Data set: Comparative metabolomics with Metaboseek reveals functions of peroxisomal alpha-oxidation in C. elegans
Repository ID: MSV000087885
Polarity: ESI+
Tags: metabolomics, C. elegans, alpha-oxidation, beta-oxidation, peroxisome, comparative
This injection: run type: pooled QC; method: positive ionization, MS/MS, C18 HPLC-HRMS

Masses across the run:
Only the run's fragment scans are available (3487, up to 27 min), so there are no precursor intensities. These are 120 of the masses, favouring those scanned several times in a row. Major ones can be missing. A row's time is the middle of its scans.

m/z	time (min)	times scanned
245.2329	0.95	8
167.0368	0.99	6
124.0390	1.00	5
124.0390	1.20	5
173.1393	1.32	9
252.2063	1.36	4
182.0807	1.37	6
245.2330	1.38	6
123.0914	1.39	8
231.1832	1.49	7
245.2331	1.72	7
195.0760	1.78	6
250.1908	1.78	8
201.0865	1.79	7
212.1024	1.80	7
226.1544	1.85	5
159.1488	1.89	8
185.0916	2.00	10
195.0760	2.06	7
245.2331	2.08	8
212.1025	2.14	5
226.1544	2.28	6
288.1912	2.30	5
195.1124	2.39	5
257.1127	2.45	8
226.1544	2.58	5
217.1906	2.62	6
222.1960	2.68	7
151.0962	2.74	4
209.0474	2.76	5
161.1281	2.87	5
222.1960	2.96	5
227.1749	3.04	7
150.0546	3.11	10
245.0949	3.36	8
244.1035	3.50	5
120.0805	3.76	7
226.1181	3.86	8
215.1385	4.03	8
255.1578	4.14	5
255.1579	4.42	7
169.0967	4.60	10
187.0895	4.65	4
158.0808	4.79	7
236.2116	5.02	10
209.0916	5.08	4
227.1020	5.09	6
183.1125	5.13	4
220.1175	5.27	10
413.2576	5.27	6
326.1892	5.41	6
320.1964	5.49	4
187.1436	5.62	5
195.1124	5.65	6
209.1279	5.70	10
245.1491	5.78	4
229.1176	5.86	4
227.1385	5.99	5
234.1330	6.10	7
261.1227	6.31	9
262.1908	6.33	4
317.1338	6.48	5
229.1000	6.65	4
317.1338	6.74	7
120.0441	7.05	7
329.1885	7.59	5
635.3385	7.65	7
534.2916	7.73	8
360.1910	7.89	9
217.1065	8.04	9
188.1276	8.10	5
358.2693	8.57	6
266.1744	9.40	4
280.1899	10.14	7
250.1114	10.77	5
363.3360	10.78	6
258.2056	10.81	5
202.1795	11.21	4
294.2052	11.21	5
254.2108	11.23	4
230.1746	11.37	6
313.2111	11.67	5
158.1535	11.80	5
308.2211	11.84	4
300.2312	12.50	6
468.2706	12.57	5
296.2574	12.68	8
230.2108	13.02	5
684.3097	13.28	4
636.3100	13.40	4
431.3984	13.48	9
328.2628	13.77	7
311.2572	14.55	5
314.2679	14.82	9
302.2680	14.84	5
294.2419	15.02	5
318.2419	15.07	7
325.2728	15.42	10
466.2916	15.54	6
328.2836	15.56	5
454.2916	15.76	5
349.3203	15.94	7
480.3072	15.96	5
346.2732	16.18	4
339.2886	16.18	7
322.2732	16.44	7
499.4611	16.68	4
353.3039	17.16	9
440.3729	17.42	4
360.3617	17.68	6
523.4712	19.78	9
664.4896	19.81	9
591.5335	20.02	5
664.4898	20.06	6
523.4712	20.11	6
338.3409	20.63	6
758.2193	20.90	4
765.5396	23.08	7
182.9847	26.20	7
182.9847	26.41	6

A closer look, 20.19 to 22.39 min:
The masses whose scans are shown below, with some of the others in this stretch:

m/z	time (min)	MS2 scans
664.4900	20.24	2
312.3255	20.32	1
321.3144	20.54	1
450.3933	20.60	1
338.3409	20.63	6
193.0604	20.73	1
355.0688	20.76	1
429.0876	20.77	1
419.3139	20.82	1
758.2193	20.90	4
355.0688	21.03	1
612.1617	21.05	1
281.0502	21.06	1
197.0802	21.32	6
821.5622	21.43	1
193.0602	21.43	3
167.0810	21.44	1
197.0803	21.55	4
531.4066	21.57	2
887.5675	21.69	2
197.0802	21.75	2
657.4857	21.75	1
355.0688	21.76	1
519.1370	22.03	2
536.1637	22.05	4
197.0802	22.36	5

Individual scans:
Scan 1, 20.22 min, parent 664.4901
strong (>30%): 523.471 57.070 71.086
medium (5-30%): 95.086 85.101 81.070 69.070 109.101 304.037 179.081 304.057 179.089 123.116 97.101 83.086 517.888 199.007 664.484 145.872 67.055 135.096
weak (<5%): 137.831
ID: PE 30:0, C35H70NO8P, [M+H]+; phosphatidylethanolamine by its class-specific fragments. Only the total of carbons and double bonds is known.
Peak assignments:
  664.484 precursor
  523.471 C33H63O4+
  123.116 C9H15+
  109.101 C8H13+
  97.101 C7H13+
  95.086 C7H11+
  85.101 C6H13+
  83.086 C6H11+
  81.070 C6H9+
  71.086 C5H11+
  69.070 C5H9+
  67.055 C5H7+
  57.070 C4H9+

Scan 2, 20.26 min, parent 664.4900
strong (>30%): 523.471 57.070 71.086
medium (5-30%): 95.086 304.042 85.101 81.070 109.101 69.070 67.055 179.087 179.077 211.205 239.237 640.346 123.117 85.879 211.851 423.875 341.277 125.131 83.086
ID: Lipid: PE 30:0 (C35H70NO8P, [M+H]+). Only the total of carbons and double bonds is known.
Peak assignments:
  523.471 C33H63O4+
  239.237 C16H31O+
  211.205 C14H27O+
  125.131 C9H17+
  123.117 C9H15+
  109.101 C8H13+
  95.086 C7H11+
  85.101 C6H13+
  83.086 C6H11+
  81.070 C6H9+
  71.086 C5H11+
  69.070 C5H9+
  67.055 C5H7+
  57.070 C4H9+

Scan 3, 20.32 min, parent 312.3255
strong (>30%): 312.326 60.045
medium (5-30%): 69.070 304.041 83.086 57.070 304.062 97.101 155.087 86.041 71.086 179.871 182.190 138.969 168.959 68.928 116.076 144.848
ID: Best ion formula, uncertain: C20H42NO+.
Peak assignments:
  312.326 precursor
  182.190 C12H24N+
  97.101 C7H13+
  83.086 C6H11+
  71.086 C5H11+
  69.070 C5H9+
  60.045 C2H6NO+
  57.070 C4H9+

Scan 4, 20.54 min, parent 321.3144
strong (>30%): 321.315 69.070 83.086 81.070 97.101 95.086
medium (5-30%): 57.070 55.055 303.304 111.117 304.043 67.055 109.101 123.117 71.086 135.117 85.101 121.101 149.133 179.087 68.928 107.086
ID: Likely formula C22H42O2 ([M+H-H2O]+, ion C22H41O+). Likely class: Fatty Acyls.
Peak assignments:
  321.315 precursor
  303.304 C22H39+ (loss of H2O)
  149.133 C11H17+
  135.117 C10H15+
  123.117 C9H15+
  121.101 C9H13+
  111.117 C8H15+
  109.101 C8H13+
  107.086 C8H11+
  97.101 C7H13+
  95.086 C7H11+
  85.101 C6H13+
  83.086 C6H11+
  81.070 C6H9+
  71.086 C5H11+
  69.070 C5H9+
  67.055 C5H7+
  57.070 C4H9+
  55.055 C4H7+

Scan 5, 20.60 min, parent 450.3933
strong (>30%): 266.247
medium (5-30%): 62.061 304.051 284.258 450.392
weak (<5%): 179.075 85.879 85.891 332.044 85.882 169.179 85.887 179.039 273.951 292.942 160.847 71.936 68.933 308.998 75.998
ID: Best ion formula, uncertain: C28H52NO3+.
Peak assignments:
  450.392 precursor
  284.258 C17H34NO2+
  266.247 C17H32NO+
  62.061 C2H8NO+

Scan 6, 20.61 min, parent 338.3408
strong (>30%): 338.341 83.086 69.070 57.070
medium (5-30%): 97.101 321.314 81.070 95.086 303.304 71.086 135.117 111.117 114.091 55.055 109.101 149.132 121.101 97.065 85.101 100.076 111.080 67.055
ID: Likely formula C22H43NO ([M+H]+, ion C22H44NO+). Likely class: Fatty Acyls.
Peak assignments:
  338.341 precursor
  321.314 C22H41O+ (loss of NH3)
  303.304 C22H39+ (loss of H2O + NH3)
  149.132 C11H17+
  135.117 C10H15+
  121.101 C9H13+
  114.091 C6H12NO+
  111.117 C8H15+
  111.080 C7H11O+
  109.101 C8H13+
  100.076 C5H10NO+
  97.101 C7H13+
  97.065 C6H9O+
  95.086 C7H11+
  85.101 C6H13+
  83.086 C6H11+
  81.070 C6H9+
  71.086 C5H11+
  69.070 C5H9+
  67.055 C5H7+
  57.070 C4H9+
  55.055 C4H7+

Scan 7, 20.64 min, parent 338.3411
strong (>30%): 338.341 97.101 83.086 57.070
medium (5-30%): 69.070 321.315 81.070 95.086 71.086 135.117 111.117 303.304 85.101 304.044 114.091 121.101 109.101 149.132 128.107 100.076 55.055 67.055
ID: Likely formula C22H43NO ([M+H]+, ion C22H44NO+). Likely class: Fatty Acyls.
Peak assignments:
  338.341 precursor
  321.315 C22H41O+ (loss of NH3)
  303.304 C22H39+ (loss of H2O + NH3)
  149.132 C11H17+
  135.117 C10H15+
  128.107 C7H14NO+
  121.101 C9H13+
  114.091 C6H12NO+
  111.117 C8H15+
  109.101 C8H13+
  100.076 C5H10NO+
  97.101 C7H13+
  95.086 C7H11+
  85.101 C6H13+
  83.086 C6H11+
  81.070 C6H9+
  71.086 C5H11+
  69.070 C5H9+
  67.055 C5H7+
  57.070 C4H9+
  55.055 C4H7+

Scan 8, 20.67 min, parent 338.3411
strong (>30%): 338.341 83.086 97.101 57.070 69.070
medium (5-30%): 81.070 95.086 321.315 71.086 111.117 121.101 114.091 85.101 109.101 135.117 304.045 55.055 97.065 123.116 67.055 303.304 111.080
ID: A weak lead: FA 22:1 amide, C22H43NO, [M+H]+.
Peak assignments:
  338.341 precursor
  321.315 C22H41O+ (loss of NH3)
  303.304 C22H39+ (loss of H2O + NH3)
  135.117 C10H15+
  123.116 C9H15+
  121.101 C9H13+
  114.091 C6H12NO+
  111.117 C8H15+
  111.080 C7H11O+
  109.101 C8H13+
  97.101 C7H13+
  97.065 C6H9O+
  95.086 C7H11+
  85.101 C6H13+
  83.086 C6H11+
  81.070 C6H9+
  71.086 C5H11+
  69.070 C5H9+
  67.055 C5H7+
  57.070 C4H9+
  55.055 C4H7+

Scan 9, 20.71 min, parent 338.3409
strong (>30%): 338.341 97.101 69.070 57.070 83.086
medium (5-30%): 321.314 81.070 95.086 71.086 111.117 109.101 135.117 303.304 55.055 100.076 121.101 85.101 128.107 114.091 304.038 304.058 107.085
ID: Likely formula C22H43NO ([M+H]+, ion C22H44NO+). Likely class: Fatty Acyls.
Peak assignments:
  338.341 precursor
  321.314 C22H41O+ (loss of NH3)
  303.304 C22H39+ (loss of H2O + NH3)
  135.117 C10H15+
  128.107 C7H14NO+
  121.101 C9H13+
  114.091 C6H12NO+
  111.117 C8H15+
  109.101 C8H13+
  107.085 C8H11+
  100.076 C5H10NO+
  97.101 C7H13+
  95.086 C7H11+
  85.101 C6H13+
  83.086 C6H11+
  81.070 C6H9+
  71.086 C5H11+
  69.070 C5H9+
  57.070 C4H9+
  55.055 C4H7+

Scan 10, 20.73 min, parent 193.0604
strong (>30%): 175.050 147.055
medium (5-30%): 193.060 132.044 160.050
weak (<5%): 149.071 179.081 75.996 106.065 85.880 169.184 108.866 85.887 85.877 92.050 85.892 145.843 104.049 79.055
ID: Likely formula C9H8N2O3 ([M+H]+, ion C9H9N2O3+).
Peak assignments:
  193.060 precursor
  175.050 C9H7N2O2+ (loss of H2O)
  149.071 C8H9N2O+ (loss of CO2)
  147.055 C8H7N2O+ (loss of CH2O2)
  132.044 C8H6NO+ (loss of CH3NO2)

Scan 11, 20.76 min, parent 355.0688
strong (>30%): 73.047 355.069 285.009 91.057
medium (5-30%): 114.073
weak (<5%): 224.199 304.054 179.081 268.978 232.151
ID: Reads as siloxane background ion.

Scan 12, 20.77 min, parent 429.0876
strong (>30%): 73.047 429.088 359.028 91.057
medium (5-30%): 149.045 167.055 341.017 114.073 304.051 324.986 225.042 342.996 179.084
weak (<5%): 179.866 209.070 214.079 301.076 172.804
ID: Reads as siloxane background ion.

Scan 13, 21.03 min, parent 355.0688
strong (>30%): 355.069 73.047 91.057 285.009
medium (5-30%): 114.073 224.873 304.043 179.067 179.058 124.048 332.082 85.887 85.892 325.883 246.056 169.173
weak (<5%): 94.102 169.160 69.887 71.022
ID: Reads as siloxane background ion.

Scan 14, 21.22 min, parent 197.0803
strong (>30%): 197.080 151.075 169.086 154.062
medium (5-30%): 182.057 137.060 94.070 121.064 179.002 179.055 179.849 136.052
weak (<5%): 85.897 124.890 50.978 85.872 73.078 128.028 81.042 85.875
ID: Likely formula C10H12O4 ([M+H]+, ion C10H13O4+).
Structure candidates for C10H12O4 [M+H]+, most likely first:
  2,6-dimethoxy-3,5-dimethylcyclohexa-2,5-diene-1,4-dione, COC1=C(C)C(=O)C(C)=C(OC)C1=O 0.07
  Aurantiogliocladin, COC1=C(OC)C(=O)C(C)=C(C)C1=O 0.05
  4,5-dimethoxy-3,6-dimethylcyclohexa-3,5-diene-1,2-dione, COC1=C(C)C(=O)C(=O)C(C)=C1OC 0.04
  none of these 0.84
Peak assignments:
  197.080 precursor
  182.057 C9H10O4+•
  169.086 C9H13O3+ (loss of CO)
  154.062 C8H10O3+•
  151.075 C9H11O2+ (loss of CH2O2)
  137.060 C8H9O2+ (loss of C2H4O2)
  136.052 C8H8O2+•
  121.064 C8H9O+ (loss of C2H4O3)

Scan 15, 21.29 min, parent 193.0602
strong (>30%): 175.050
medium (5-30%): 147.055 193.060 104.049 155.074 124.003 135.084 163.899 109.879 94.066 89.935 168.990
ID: Likely formula C9H8N2O3 ([M+H]+, ion C9H9N2O3+).
Peak assignments:
  193.060 precursor
  175.050 C9H7N2O2+ (loss of H2O)
  147.055 C8H7N2O+ (loss of CH2O2)
  104.049 C7H6N+ (loss of C2H3NO3)

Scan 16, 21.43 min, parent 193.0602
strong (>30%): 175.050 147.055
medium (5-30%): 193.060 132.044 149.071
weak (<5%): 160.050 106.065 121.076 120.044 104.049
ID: Likely formula C9H8N2O3 ([M+H]+, ion C9H9N2O3+).
Peak assignments:
  193.060 precursor
  175.050 C9H7N2O2+ (loss of H2O)
  149.071 C8H9N2O+ (loss of CO2)
  147.055 C8H7N2O+ (loss of CH2O2)
  132.044 C8H6NO+ (loss of CH3NO2)

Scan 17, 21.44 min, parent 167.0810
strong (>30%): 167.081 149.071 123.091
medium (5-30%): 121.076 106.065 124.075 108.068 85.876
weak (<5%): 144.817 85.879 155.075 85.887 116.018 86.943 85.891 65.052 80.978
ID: Likely formula C8H10N2O2 ([M+H]+, ion C8H11N2O2+).
Peak assignments:
  167.081 precursor
  149.071 C8H9N2O+ (loss of H2O)
  124.075 C7H10NO+ (loss of HNCO)
  123.091 C7H11N2+ (loss of CO2)
  121.076 C7H9N2+ (loss of CH2O2)
  106.065 C7H8N+ (loss of CH3NO2)

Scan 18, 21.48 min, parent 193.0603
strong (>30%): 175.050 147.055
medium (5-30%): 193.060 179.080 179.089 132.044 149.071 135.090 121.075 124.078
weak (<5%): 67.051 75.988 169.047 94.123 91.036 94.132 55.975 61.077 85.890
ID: Likely formula C9H8N2O3 ([M+H]+, ion C9H9N2O3+). A better scan would help confirm this.
Peak assignments:
  193.060 precursor
  175.050 C9H7N2O2+ (loss of H2O)
  149.071 C8H9N2O+ (loss of CO2)
  147.055 C8H7N2O+ (loss of CH2O2)
  132.044 C8H6NO+ (loss of CH3NO2)
  121.075 C7H9N2+ (loss of C2O3)

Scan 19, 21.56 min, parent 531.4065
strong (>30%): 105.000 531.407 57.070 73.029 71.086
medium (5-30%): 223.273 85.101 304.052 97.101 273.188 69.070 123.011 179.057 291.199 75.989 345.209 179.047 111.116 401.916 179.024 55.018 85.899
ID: [M+H]+ of C30H58O5S; probably CCCCCCCCCCCCOC(=O)CCSCCC(=O)OCCCCCCC(O)CCCCC or a near isomer. Likely class: Carboxylic acids and derivatives.
Peak assignments:
  531.407 precursor
  345.209 C18H33O4S+
  291.199 C15H31O3S+
  273.188 C15H29O2S+
  123.011 C3H7O3S+
  111.116 C8H15+
  105.000 C3H5O2S+
  97.101 C7H13+
  85.101 C6H13+
  73.029 C3H5O2+
  71.086 C5H11+
  69.070 C5H9+
  57.070 C4H9+
  55.018 C3H3O+

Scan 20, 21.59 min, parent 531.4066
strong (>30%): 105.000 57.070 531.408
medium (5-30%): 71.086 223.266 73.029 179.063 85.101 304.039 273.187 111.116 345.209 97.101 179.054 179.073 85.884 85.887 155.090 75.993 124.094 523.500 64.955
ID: Likely formula C30H58O5S ([M+H]+, ion C30H59O5S+).
Peak assignments:
  531.408 precursor
  345.209 C18H33O4S+
  273.187 C15H29O2S+
  179.073 C7H15O3S+
  111.116 C8H15+
  105.000 C3H5O2S+
  97.101 C7H13+
  85.101 C6H13+
  73.029 C3H5O2+
  71.086 C5H11+
  57.070 C4H9+

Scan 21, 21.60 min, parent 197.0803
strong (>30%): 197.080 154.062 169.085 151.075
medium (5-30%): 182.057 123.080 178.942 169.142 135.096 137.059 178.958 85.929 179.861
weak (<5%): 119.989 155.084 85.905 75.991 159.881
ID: Likely formula C10H12O4 ([M+H]+, ion C10H13O4+).
Structure candidates for C10H12O4 [M+H]+, most likely first:
  2,6-dimethoxy-3,5-dimethylcyclohexa-2,5-diene-1,4-dione, COC1=C(C)C(=O)C(C)=C(OC)C1=O 0.07
  Aurantiogliocladin, COC1=C(OC)C(=O)C(C)=C(C)C1=O 0.05
  4,5-dimethoxy-3,6-dimethylcyclohexa-3,5-diene-1,2-dione, COC1=C(C)C(=O)C(=O)C(C)=C1OC 0.04
  none of these 0.84
Peak assignments:
  197.080 precursor
  182.057 C9H10O4+•
  169.085 C9H13O3+ (loss of CO)
  154.062 C8H10O3+•
  151.075 C9H11O2+ (loss of CH2O2)
  137.059 C8H9O2+ (loss of C2H4O2)
  123.080 C8H11O+ (loss of C2H2O3)

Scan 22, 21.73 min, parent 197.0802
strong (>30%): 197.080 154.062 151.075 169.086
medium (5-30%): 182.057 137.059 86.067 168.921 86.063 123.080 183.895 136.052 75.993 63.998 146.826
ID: Composition C10H13O4+; not identified further.
Peak assignments:
  197.080 precursor
  182.057 C9H10O4+•
  169.086 C9H13O3+ (loss of CO)
  154.062 C8H10O3+•
  151.075 C9H11O2+ (loss of CH2O2)
  137.059 C8H9O2+ (loss of C2H4O2)
  136.052 C8H8O2+•
  123.080 C8H11O+ (loss of C2H2O3)

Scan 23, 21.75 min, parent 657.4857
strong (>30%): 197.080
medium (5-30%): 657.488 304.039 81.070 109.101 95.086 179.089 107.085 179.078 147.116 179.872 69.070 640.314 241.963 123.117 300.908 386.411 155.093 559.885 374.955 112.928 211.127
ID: Small ions: 147.116 C11H15+, 123.117 C9H15+, 109.101 C8H13+, 107.085 C8H11+, 95.086 C7H11+, 81.070 C6H9+, 69.070 C5H9+.

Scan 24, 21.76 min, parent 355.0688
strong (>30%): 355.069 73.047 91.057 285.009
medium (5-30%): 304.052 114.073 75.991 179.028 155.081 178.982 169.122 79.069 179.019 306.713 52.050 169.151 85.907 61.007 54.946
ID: Reads as siloxane background ion.

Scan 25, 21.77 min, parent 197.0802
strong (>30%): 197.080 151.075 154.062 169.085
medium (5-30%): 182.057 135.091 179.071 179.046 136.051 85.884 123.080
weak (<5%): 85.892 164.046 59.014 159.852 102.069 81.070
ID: Composition C10H13O4+; not identified further.
Peak assignments:
  197.080 precursor
  182.057 C9H10O4+•
  169.085 C9H13O3+ (loss of CO)
  164.046 C9H8O3+•
  154.062 C8H10O3+•
  151.075 C9H11O2+ (loss of CH2O2)
  136.051 C8H8O2+•
  123.080 C8H11O+ (loss of C2H2O3)
  81.070 C6H9+

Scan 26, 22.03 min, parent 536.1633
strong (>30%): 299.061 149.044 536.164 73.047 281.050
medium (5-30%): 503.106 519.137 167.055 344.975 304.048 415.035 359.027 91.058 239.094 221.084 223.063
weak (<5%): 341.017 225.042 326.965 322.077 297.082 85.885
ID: Neutral losses: NH3 to 519.137. Small ions: 149.044 C5H9O5+.

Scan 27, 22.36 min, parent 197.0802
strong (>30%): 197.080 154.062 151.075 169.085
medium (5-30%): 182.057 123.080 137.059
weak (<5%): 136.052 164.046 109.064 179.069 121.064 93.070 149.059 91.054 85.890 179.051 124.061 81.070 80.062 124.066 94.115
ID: Likely formula C10H12O4 ([M+H]+, ion C10H13O4+).
Structure candidates for C10H12O4 [M+H]+, most likely first:
  2,6-dimethoxy-3,5-dimethylcyclohexa-2,5-diene-1,4-dione, COC1=C(C)C(=O)C(C)=C(OC)C1=O 0.07
  Aurantiogliocladin, COC1=C(OC)C(=O)C(C)=C(C)C1=O 0.05
  4,5-dimethoxy-3,6-dimethylcyclohexa-3,5-diene-1,2-dione, COC1=C(C)C(=O)C(=O)C(C)=C1OC 0.04
  none of these 0.84
Peak assignments:
  197.080 precursor
  182.057 C9H10O4+•
  179.069 C10H11O3+ (loss of H2O)
  169.085 C9H13O3+ (loss of CO)
  164.046 C9H8O3+•
  154.062 C8H10O3+•
  151.075 C9H11O2+ (loss of CH2O2)
  137.059 C8H9O2+ (loss of C2H4O2)
  136.052 C8H8O2+•
  123.080 C8H11O+ (loss of C2H2O3)
  121.064 C8H9O+ (loss of C2H4O3)
  109.064 C7H9O+ (loss of C3H4O3)
  93.070 C7H9+

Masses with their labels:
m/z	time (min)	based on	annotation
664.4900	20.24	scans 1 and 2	PE 30:0, C35H70NO8P [M+H]+
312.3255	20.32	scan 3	tentatively C20H42NO+
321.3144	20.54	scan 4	probably C22H42O2 [M+H-H2O]+
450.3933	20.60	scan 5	tentatively C28H52NO3+
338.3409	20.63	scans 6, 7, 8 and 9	tentatively FA 22:1 amide, C22H43NO [M+H]+, usually a lab contaminant
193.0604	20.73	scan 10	probably C9H8N2O3 [M+H]+
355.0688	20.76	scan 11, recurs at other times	probably a siloxane background ion (perhaps background, or a peak's tail)
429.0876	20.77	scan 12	probably a siloxane background ion
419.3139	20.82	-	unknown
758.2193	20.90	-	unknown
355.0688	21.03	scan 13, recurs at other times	probably a siloxane background ion (perhaps background, or a peak's tail)
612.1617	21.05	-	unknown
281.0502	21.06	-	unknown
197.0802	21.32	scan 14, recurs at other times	probably C10H12O4 [M+H]+ (perhaps background, or a peak's tail)
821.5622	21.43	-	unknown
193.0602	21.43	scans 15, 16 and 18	probably C9H8N2O3 [M+H]+
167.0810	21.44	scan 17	probably C8H10N2O2 [M+H]+
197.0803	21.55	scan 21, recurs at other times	probably C10H12O4 [M+H]+ (perhaps background, or a peak's tail)
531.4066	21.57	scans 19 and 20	likely CCCCCCCCCCCCOC(=O)CCSCCC(=O)OCCCCCCC(O)CCCCC or an isomer, C30H58O5S [M+H]+, usually a lab contaminant
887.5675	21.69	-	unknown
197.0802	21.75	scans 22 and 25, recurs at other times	C10H13O4+ (perhaps background, or a peak's tail)
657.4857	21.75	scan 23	unknown
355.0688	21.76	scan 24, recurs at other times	probably a siloxane background ion (perhaps background, or a peak's tail)
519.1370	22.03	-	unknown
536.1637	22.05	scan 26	unknown
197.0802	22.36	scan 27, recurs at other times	probably C10H12O4 [M+H]+ (perhaps background, or a peak's tail)